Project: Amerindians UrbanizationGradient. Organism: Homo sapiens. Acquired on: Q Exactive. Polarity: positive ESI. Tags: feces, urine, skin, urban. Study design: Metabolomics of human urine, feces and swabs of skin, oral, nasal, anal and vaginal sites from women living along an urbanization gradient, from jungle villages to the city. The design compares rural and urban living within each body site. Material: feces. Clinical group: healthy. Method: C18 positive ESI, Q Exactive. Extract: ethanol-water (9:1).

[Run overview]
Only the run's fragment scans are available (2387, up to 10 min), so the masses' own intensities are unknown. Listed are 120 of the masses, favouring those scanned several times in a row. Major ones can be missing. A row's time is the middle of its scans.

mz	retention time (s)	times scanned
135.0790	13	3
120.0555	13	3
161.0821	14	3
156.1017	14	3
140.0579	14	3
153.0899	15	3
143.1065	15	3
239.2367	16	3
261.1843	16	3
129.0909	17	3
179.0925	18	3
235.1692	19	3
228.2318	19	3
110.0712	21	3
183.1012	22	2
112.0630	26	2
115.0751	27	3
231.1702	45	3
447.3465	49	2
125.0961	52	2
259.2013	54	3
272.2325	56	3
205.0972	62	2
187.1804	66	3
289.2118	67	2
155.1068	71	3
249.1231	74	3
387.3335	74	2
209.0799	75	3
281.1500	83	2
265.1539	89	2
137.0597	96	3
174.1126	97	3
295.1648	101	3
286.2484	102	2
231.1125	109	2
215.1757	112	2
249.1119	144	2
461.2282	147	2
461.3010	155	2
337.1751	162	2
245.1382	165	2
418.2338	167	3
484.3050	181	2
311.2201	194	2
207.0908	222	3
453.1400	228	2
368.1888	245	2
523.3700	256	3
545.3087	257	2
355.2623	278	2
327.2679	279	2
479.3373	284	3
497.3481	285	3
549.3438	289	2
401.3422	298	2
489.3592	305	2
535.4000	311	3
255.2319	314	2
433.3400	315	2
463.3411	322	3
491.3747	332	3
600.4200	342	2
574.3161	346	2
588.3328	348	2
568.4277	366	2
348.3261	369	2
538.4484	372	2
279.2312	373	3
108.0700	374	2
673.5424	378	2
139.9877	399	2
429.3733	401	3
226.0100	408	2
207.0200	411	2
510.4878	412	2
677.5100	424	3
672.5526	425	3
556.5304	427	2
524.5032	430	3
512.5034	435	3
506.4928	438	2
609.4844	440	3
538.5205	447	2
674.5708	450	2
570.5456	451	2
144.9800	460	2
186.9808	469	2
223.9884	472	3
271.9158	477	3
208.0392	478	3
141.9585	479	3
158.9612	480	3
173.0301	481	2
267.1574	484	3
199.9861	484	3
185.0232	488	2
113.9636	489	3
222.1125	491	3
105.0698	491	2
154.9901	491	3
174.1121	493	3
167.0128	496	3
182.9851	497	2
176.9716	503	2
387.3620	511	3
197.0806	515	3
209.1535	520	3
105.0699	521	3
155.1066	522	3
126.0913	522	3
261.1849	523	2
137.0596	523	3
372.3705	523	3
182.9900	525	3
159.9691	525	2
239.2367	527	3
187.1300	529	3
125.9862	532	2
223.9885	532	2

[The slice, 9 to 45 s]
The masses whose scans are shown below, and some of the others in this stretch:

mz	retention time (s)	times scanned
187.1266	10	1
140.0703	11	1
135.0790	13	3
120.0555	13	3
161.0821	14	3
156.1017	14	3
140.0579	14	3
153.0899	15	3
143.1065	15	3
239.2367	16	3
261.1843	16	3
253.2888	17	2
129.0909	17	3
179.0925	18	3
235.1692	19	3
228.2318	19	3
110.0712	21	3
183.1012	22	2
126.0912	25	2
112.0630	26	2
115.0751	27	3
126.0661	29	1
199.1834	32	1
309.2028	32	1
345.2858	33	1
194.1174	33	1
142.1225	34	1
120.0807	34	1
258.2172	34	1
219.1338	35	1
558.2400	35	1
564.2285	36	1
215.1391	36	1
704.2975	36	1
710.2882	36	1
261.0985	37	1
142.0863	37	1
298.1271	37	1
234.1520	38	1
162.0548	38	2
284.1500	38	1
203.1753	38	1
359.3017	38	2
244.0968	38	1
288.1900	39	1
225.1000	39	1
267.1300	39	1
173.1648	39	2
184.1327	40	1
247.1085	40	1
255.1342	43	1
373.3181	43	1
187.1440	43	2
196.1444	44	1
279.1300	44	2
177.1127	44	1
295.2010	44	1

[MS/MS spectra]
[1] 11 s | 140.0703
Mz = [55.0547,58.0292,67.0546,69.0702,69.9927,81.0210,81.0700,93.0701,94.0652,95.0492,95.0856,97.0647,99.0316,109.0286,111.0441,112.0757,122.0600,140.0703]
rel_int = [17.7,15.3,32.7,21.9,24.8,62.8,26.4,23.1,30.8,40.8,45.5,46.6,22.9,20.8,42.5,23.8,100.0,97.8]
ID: The ion is C7H10NO2+. (p = 0.98).
Peak formulas, by exact mass: 55.0547: C4H7+ (loss of C3H3NO2); 58.0292: C2H4NO+ (loss of C5H6O); 67.0546: C5H7+ (loss of C2H3NO2); 69.0702: C5H9+ (loss of C2HNO2); 69.9927: C2NO2+ (loss of C5H10); 81.0210: C4H3NO+•; 81.0700: C6H9+ (loss of CHNO2); 94.0652: C6H8N+ (loss of CH2O2); 95.0492: C6H7O+ (loss of CH3NO); 97.0647: C6H9O+ (loss of HNCO); 109.0286: C6H5O2+ (loss of CH5N); 111.0441: C6H7O2+ (loss of CH3N); 112.0757: C6H10NO+ (loss of CO); 122.0600: C7H8NO+ (loss of H2O); 140.0703: C7H10NO2+ precursor

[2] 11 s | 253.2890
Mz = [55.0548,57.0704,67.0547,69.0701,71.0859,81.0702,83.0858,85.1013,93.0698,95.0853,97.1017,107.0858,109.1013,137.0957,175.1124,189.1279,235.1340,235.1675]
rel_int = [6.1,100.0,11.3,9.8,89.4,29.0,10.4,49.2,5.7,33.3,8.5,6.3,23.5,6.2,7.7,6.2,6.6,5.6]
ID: The ion is C18H37+. (p = 1.00).
Peak formulas, by exact mass: 55.0548: C4H7+ (loss of C14H30); 57.0704: C4H9+ (loss of C14H28); 69.0701: C5H9+ (loss of C13H28); 71.0859: C5H11+ (loss of C13H26); 83.0858: C6H11+ (loss of C12H26); 85.1013: C6H13+ (loss of C12H24); 97.1017: C7H13+ (loss of C11H24)

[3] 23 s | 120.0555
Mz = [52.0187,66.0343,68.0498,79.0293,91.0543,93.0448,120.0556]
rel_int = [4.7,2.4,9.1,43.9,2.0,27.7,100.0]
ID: The ion is C6H6N3+. (p = 1.00).
Peak formulas, by exact mass: 52.0187: C3H2N+ (loss of C3H4N2); 66.0343: C4H4N+ (loss of C2H2N2); 79.0293: C4H3N2+ (loss of C2H3N); 93.0448: C5H5N2+ (loss of HCN); 120.0556: C6H6N3+ precursor

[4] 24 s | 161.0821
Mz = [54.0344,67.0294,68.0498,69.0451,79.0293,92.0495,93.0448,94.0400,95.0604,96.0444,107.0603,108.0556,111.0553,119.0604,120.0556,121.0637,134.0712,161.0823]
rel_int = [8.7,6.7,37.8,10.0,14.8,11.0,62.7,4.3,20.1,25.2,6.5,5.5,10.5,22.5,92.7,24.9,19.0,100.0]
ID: The ion is C8H9N4+. (p = 1.00).
Peak formulas, by exact mass: 54.0344: C3H4N+ (loss of C5H5N3); 67.0294: C3H3N2+ (loss of C5H6N2); 68.0498: C4H6N+ (loss of C4H3N3); 69.0451: C3H5N2+ (loss of C5H4N2); 79.0293: C4H3N2+ (loss of C4H6N2); 92.0495: C6H6N+ (loss of C2H3N3); 93.0448: C5H5N2+ (loss of C3H4N2); 94.0400: C4H4N3+ (loss of C4H5N); 95.0604: C5H7N2+ (loss of C3H2N2); 107.0603: C6H7N2+ (loss of C2H2N2); 108.0556: C5H6N3+ (loss of C3H3N); 119.0604: C7H7N2+ (loss of CH2N2); 120.0556: C6H6N3+ (loss of C2H3N); 121.0637: C6H7N3+•; 134.0712: C7H8N3+ (loss of HCN); 161.0823: C8H9N4+ precursor

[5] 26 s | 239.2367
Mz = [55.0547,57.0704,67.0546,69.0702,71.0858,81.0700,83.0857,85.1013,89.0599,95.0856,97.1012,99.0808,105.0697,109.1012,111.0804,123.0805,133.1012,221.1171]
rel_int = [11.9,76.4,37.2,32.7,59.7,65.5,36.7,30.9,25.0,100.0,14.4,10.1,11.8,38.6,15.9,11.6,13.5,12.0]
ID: The ion is C16H31O+. (p = 1.00). Class: Fatty Acyls.
Peak formulas, by exact mass: 55.0547: C4H7+ (loss of C12H24O); 57.0704: C4H9+ (loss of C12H22O); 67.0546: C5H7+ (loss of C11H24O); 69.0702: C5H9+ (loss of C11H22O); 71.0858: C5H11+ (loss of C11H20O); 81.0700: C6H9+ (loss of C10H22O); 83.0857: C6H11+ (loss of C10H20O); 85.1013: C6H13+ (loss of C10H18O); 95.0856: C7H11+ (loss of C9H20O); 97.1012: C7H13+ (loss of C9H18O); 99.0808: C6H11O+ (loss of C10H20); 109.1012: C8H13+ (loss of C8H18O); 111.0804: C7H11O+ (loss of C9H20)

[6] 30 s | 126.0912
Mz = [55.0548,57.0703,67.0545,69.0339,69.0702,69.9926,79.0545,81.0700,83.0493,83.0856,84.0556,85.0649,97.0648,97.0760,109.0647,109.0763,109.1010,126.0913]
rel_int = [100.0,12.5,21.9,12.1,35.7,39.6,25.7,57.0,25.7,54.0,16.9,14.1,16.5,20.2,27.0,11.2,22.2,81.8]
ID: The ion is C7H12NO+. (p = 1.00).
Peak formulas, by exact mass: 55.0548: C4H7+ (loss of C3H5NO); 57.0703: C4H9+ (loss of C3H3NO); 67.0545: C5H7+ (loss of C2H5NO); 69.0339: C4H5O+ (loss of C3H7N); 69.0702: C5H9+ (loss of C2H3NO); 79.0545: C6H7+ (loss of CH5NO); 81.0700: C6H9+ (loss of CH3NO); 83.0493: C5H7O+ (loss of C2H5N); 83.0856: C6H11+ (loss of HNCO); 85.0649: C5H9O+ (loss of C2H3N); 97.0648: C6H9O+ (loss of CH3N); 109.0647: C7H9O+ (loss of NH3); 126.0913: C7H12NO+ precursor

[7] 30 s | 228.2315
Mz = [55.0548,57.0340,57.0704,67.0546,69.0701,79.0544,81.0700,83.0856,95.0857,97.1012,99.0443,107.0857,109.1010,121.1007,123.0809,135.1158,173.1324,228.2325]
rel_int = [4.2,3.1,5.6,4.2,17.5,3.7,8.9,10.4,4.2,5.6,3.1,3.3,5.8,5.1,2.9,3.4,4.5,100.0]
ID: The ion is C14H30NO+. (p = 0.95).
Peak formulas, by exact mass: 55.0548: C4H7+ (loss of C10H23NO); 57.0340: C3H5O+ (loss of C11H25N); 57.0704: C4H9+ (loss of C10H21NO); 67.0546: C5H7+; 69.0701: C5H9+ (loss of C9H21NO); 79.0544: C6H7+; 81.0700: C6H9+; 83.0856: C6H11+ (loss of C8H19NO); 95.0857: C7H11+; 97.1012: C7H13+ (loss of C7H17NO); 107.0857: C8H11+; 109.1010: C8H13+; 228.2325: C14H30NO+ precursor

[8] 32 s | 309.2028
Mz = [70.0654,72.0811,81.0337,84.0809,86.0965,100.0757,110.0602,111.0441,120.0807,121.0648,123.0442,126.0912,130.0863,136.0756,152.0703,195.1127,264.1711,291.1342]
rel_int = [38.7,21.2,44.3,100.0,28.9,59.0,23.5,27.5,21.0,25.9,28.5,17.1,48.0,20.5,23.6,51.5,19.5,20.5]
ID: Fragments with one fitting formula: 86.0965 C5H12N+, 84.0809 C5H10N+, 72.0811 C4H10N+, 70.0654 C4H8N+. Commonly read as 86.0965 (leucine or isoleucine immonium), 84.0809 (lysine or pipecolate immonium), 70.0654 (proline immonium), though other structures fit. No confident formula. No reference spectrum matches.

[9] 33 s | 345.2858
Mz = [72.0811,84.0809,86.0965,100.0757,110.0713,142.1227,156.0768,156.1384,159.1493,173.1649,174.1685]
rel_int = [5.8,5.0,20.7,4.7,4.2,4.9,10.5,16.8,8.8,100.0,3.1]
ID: Fragments with one fitting formula: 86.0965 C5H12N+, 84.0809 C5H10N+, 72.0811 C4H10N+. Commonly read as 86.0965 (leucine or isoleucine immonium), though other structures fit. Candidate ion formulas, none certain: C17H37N4O3+ 0.12. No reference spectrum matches.

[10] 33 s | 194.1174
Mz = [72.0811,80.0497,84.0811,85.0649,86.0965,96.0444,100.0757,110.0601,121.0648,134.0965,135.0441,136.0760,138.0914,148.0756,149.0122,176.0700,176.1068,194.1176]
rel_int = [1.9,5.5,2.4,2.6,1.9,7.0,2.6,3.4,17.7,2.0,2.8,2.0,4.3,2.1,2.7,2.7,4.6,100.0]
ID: The ion is C11H16NO2+. (p = 0.99).
Peak formulas, by exact mass: 72.0811: C4H10N+ (loss of C7H6O2); 80.0497: C5H6N+ (loss of C6H10O2); 84.0811: C5H10N+ (loss of C6H6O2); 85.0649: C5H9O+ (loss of C6H7NO); 86.0965: C5H12N+ (loss of C6H4O2); 96.0444: C5H6NO+ (loss of C6H10O); 100.0757: C5H10NO+ (loss of C6H6O); 110.0601: C6H8NO+ (loss of C5H8O); 121.0648: C8H9O+ (loss of C3H7NO); 134.0965: C9H12N+ (loss of C2H4O2); 135.0441: C8H7O2+ (loss of C3H9N); 136.0760: C8H10NO+ (loss of C3H6O); 138.0914: C8H12NO+ (loss of C3H4O); 148.0756: C9H10NO+ (loss of C2H6O); 176.1068: C11H14NO+ (loss of H2O); 194.1176: C11H16NO2+ precursor

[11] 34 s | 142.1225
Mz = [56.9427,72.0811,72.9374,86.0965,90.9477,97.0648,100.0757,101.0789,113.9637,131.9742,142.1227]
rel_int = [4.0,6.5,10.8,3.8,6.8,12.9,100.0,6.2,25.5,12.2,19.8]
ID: C8H16NO+; most likely C8H15NO as [M+H]+. No structure assigned. (p = 0.82).
Peak formulas, by exact mass: 72.0811: C4H10N+ (loss of C4H6O); 97.0648: C6H9O+ (loss of C2H7N); 100.0757: C5H10NO+ (loss of C3H6); 142.1227: C8H16NO+ precursor

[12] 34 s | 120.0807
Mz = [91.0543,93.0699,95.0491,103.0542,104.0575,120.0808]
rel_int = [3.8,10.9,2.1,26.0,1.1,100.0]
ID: The ion is C8H10N+. (p = 1.00).
Peak formulas, by exact mass: 91.0543: C7H7+ (loss of CH3N); 93.0699: C7H9+ (loss of HCN); 103.0542: C8H7+ (loss of NH3); 120.0808: C8H10N+ precursor

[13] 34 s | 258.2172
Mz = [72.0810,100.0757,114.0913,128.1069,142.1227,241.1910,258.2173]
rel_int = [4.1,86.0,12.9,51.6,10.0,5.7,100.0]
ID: C13H28N3O2+; most likely C13H27N3O2 as [M+H]+. No structure assigned. (p = 0.87).
Chance of each structure for C13H27N3O2 [M+H]+: CCCC(=O)NCCCCNCCCNC(C)=O (in silico): 0.12; CCCC(=O)NCCCNCCCCNC(C)=O (in silico): 0.07; something else: 0.81
Peak formulas, by exact mass: 72.0810: C4H10N+ (loss of C9H18N2O2); 100.0757: C5H10NO+ (loss of C8H18N2O); 114.0913: C6H12NO+ (loss of C7H16N2O); 128.1069: C7H14NO+ (loss of C6H14N2O); 142.1227: C8H16NO+ (loss of C5H12N2O); 241.1910: C13H25N2O2+ (loss of NH3); 258.2173: C13H28N3O2+ precursor

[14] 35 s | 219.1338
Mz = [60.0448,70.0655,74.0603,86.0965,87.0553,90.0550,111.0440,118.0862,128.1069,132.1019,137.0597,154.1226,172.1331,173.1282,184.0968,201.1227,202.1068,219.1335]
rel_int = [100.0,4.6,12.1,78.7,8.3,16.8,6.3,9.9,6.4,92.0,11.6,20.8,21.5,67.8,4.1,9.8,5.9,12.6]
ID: [M+H]+ of C9H18N2O4. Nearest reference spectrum Serylleucine, CC(C)CC(NC(=O)C(N)CO)C(=O)O; the fit is partial, so an isomer is as likely. Alternative with the same formula: Ser-Ile (CCC(C)C(NC(=O)C(N)CO)C(=O)O). Belongs to Carboxylic acids and derivatives.
Peak formulas, by exact mass: 60.0448: C2H6NO+ (loss of C7H13NO3); 70.0655: C4H8N+ (loss of C5H11NO4); 86.0965: C5H12N+ (loss of C4H7NO4); 87.0553: C3H7N2O+ (loss of C6H12O3); 90.0550: C3H8NO2+ (loss of C6H11NO2); 128.1069: C7H14NO+ (loss of C2H5NO3); 132.1019: C6H14NO2+ (loss of C3H5NO2); 173.1282: C8H17N2O2+ (loss of CH2O2); 184.0968: C9H14NO3+ (loss of H2O + NH3); 201.1227: C9H17N2O3+ (loss of H2O); 202.1068: C9H16NO4+ (loss of NH3); 219.1335: C9H19N2O4+ precursor

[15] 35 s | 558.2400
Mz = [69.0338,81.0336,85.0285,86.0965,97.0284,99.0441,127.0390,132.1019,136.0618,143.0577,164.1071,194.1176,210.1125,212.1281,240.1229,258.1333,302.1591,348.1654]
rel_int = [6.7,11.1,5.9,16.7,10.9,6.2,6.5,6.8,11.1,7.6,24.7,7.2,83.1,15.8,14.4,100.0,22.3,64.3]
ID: Candidate ion formulas, none certain: C22H40NO15+ 0.74. The first would be C22H39NO15 as [M+H]+. Under C22H40NO15+: fragments: 348.1654 C15H26NO8+, 302.1591 C14H24NO6+, 258.1333 C12H20NO5+, 240.1229 C12H18NO4+, 212.1281 C11H18NO3+, 210.1125 C11H16NO3+, 194.1176 C11H16NO2+, 164.1071 C10H14NO+, 132.1019 C6H14NO2+, 127.0390 C6H7O3+, 99.0441 C5H7O2+, 97.0284 C5H5O2+, 86.0965 C5H12N+, 85.0285 C4H5O2+, 81.0336 C5H5O+, 69.0338 C4H5O+. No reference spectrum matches.

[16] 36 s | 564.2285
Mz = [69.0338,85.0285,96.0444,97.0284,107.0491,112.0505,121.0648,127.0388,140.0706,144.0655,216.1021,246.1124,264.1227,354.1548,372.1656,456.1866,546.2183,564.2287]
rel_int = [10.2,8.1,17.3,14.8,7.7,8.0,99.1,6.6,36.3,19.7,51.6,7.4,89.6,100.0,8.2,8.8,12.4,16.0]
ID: Best ion formula, uncertain: C24H38NO14+. (p = 0.68).
Peak formulas, by exact mass: 69.0338: C4H5O+; 85.0285: C4H5O2+; 97.0284: C5H5O2+; 107.0491: C7H7O+; 121.0648: C8H9O+; 127.0388: C6H7O3+; 216.1021: C13H14NO2+; 246.1124: C14H16NO3+; 264.1227: C14H18NO4+; 354.1548: C17H24NO7+; 372.1656: C17H26NO8+ (loss of C7H12O6); 456.1866: C21H30NO10+ (loss of C3H8O4); 546.2183: C24H36NO13+ (loss of H2O); 564.2287: C24H38NO14+ precursor

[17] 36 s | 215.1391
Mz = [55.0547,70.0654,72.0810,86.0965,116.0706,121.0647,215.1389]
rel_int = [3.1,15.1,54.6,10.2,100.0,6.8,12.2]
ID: Level 2: Valylproline | C10H18N2O3 | [M+H]+ | CC(C)C(N)C(=O)N1CCCC1C(=O)O. Compound class: Organic acids and derivatives > Carboxylic acids and derivatives.
Peak formulas, by exact mass: 55.0547: C4H7+ (loss of C6H12N2O3); 70.0654: C4H8N+ pyrrolinium (proline/pyrrolidine immonium); 72.0810: C4H10N+ valine immonium; 86.0965: C5H12N+ (loss of C5H7NO3); 116.0706: C5H10NO2+ (loss of C5H9NO); 215.1389: C10H19N2O3+ precursor

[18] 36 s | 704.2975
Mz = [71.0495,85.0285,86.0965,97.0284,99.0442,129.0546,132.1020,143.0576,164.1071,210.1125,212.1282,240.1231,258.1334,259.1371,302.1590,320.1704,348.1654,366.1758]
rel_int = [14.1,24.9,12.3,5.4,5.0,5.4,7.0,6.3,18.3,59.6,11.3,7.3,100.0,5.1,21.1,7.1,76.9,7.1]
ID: Fragments with one fitting formula: 86.0965 C5H12N+, 85.0285 C4H5O2+, 71.0495 C4H7O+. Candidate ion formulas, none certain: C28H50NO19+ 0.20. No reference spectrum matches.

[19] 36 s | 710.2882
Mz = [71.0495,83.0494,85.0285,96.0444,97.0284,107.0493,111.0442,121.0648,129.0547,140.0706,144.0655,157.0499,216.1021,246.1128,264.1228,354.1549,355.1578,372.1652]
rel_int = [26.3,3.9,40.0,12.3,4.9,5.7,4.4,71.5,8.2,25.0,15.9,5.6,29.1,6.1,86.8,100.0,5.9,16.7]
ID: Fragments with one fitting formula: 144.0655 C6H10NO3+, 85.0285 C4H5O2+, 71.0495 C4H7O+. Candidate ion formulas, none certain: C30H48NO18+ 0.43. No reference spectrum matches.

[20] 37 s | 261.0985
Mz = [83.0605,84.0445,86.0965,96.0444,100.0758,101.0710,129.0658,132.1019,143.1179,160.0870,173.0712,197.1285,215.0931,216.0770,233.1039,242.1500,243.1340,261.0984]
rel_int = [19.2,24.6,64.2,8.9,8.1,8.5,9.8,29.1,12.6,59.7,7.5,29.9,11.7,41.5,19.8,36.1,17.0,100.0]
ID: Neutral losses: CO to 233.1039, CH3NO to 216.0770, CH2O2 to 215.0931. Fragments with one fitting formula: 129.0658 C5H9N2O2+, 101.0710 C4H9N2O+, 86.0965 C5H12N+, 84.0445 C4H6NO+, 83.0605 C4H7N2+. Commonly read as 86.0965 (leucine or isoleucine immonium), 84.0445 (glutamate or glutamine fragment), though other structures fit. Candidate ion formulas, none certain: C12H13N4O3+ 0.23. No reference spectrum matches.

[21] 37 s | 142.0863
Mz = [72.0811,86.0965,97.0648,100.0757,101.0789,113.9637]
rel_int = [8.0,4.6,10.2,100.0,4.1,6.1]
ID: The ion is C7H12NO2+. (p = 1.00).
Chance of each structure for C7H13NO3 [M+H-H2O]+: C2:0 N-Acyl 5-aminovaleric acid, CC(=O)NCCCCC(=O)O: 0.35; something else: 0.65
Peak formulas, by exact mass: 72.0811: C4H10N+ (loss of C3H2O2); 86.0965: C5H12N+ (loss of C2O2); 97.0648: C6H9O+ (loss of CH3NO); 100.0757: C5H10NO+ (loss of C2H2O)

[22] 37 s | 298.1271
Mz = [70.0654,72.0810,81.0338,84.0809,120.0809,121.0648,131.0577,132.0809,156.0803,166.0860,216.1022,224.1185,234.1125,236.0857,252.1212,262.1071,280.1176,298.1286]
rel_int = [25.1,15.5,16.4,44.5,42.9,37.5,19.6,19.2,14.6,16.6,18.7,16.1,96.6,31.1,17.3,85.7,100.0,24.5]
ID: C14H20NO6+; most likely C14H19NO6 as [M+H]+. No structure assigned. (p = 0.92).
Chance of each structure for C14H19NO6 [M+H]+: O=C(O)C(Cc1ccccc1)NCC1(O)OCC(O)C1O: 0.25; O=C(O)C(Cc1ccccc1)NCC(=O)C(O)C(O)CO: 0.09; something else: 0.66
Peak formulas, by exact mass: 70.0654: C4H8N+; 72.0810: C4H10N+; 81.0338: C5H5O+; 84.0809: C5H10N+; 120.0809: C8H10N+ (loss of C6H10O6); 121.0648: C8H9O+ (loss of C6H11NO5); 132.0809: C9H10N+ (loss of C5H10O6); 156.0803: C11H10N+; 166.0860: C9H12NO2+ (loss of C5H8O4); 216.1022: C13H14NO2+; 234.1125: C13H16NO3+ (loss of CH2O2 + H2O); 262.1071: C14H16NO4+ (loss of 2 H2O); 280.1176: C14H18NO5+ (loss of H2O); 298.1286: C14H20NO6+ precursor

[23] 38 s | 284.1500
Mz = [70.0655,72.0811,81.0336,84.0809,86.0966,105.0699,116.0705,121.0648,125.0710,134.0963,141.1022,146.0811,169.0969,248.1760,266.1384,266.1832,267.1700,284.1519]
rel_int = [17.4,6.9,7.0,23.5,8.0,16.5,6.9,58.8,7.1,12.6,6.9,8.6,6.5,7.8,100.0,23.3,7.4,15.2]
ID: C14H22NO5+; most likely C14H21NO5 as [M+H]+. No structure assigned. This scan alone may not settle the call. (p = 0.83).
Peak formulas, by exact mass: 70.0655: C4H8N+; 72.0811: C4H10N+; 81.0336: C5H5O+; 84.0809: C5H10N+; 86.0966: C5H12N+ (loss of C9H10O5); 105.0699: C8H9+ (loss of C6H13NO5); 116.0705: C5H10NO2+ (loss of C9H12O3); 121.0648: C8H9O+ (loss of C6H13NO4); 134.0963: C9H12N+ (loss of C5H10O5); 146.0811: C6H12NO3+ (loss of C8H10O2); 266.1384: C14H20NO4+ (loss of H2O); 284.1519: C14H22NO5+ precursor

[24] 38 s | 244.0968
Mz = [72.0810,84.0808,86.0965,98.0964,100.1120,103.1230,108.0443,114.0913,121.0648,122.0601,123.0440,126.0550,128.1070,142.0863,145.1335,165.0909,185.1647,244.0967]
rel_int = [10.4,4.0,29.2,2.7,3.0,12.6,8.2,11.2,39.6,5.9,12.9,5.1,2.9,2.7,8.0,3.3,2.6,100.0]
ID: Best ion formula, uncertain: C14H14NO3+.

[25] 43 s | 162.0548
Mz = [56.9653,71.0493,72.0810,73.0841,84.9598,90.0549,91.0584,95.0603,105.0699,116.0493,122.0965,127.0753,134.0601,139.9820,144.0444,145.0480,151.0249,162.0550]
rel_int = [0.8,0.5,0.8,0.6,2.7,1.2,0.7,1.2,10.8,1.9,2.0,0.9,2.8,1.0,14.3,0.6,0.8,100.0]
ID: C9H8NO2+; most likely C9H7NO2 as [M+H]+. No structure assigned. This scan alone may not settle the call. (p = 0.92).
Peak formulas, by exact mass: 116.0493: C8H6N+ (loss of CH2O2); 134.0601: C8H8NO+ (loss of CO); 144.0444: C9H6NO+ (loss of H2O); 162.0550: C9H8NO2+ precursor

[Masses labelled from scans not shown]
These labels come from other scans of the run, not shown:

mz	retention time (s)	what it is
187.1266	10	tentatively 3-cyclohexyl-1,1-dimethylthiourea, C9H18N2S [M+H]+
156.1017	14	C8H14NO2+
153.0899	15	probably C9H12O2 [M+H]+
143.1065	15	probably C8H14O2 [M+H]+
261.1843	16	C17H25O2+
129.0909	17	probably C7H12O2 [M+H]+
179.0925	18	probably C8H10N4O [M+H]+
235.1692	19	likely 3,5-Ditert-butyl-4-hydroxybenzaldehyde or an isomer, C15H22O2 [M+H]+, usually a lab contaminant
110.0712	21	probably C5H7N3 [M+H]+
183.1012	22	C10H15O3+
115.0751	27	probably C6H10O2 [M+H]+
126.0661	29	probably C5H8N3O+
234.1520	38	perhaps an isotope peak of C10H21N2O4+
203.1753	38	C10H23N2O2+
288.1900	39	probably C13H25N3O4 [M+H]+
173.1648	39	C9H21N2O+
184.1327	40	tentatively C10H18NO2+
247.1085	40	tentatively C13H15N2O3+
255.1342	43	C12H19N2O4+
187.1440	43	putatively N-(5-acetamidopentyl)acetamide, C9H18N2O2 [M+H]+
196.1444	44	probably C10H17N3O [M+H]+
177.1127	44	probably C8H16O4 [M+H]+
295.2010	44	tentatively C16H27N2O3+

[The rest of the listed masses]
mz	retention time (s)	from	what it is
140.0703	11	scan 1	C7H10NO2+
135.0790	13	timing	probably [M+H-H2O]+ of the molecule that gives 153.0899 (C9H12O2)
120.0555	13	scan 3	C6H6N3+
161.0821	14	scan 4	C8H9N4+
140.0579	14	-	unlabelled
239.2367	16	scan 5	C16H31O+
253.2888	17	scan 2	C18H37+
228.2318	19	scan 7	C14H30NO+
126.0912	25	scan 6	C7H12NO+
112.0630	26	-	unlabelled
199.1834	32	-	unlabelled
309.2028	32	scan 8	unlabelled
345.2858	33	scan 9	unlabelled
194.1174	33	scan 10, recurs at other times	C11H16NO2+ (perhaps background, or a peak's tail)
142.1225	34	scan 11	probably C8H15NO [M+H]+
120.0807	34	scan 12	C8H10N+
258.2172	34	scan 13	probably C13H27N3O2 [M+H]+
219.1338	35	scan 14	tentatively Serylleucine or an isomer, C9H18N2O4 [M+H]+
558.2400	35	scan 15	unlabelled
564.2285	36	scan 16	tentatively C24H38NO14+
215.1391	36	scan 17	putatively Valylproline, C10H18N2O3 [M+H]+
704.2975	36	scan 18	unlabelled
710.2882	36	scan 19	unlabelled
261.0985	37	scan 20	unlabelled
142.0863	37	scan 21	C7H12NO2+
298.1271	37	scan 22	probably C14H19NO6 [M+H]+
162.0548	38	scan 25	probably C9H7NO2 [M+H]+
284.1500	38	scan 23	probably C14H21NO5 [M+H]+
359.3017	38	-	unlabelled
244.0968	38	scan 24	tentatively C14H14NO3+
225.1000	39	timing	probably [M+K]+ of the molecule that gives 187.1440 (putatively N-(5-acetamidopentyl)acetamide)
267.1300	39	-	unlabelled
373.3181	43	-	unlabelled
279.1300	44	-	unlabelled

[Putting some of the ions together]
- At 15 s, 2 masses probably come from one molecule, C9H12O2: 153.0899 [M+H]+ and 135.0790 [M+H-H2O]+.
- At 43 s, 2 masses probably come from one molecule, putatively N-(5-acetamidopentyl)acetamide (C9H18N2O2): 187.1440 [M+H]+ and 225.1000 [M+K]+.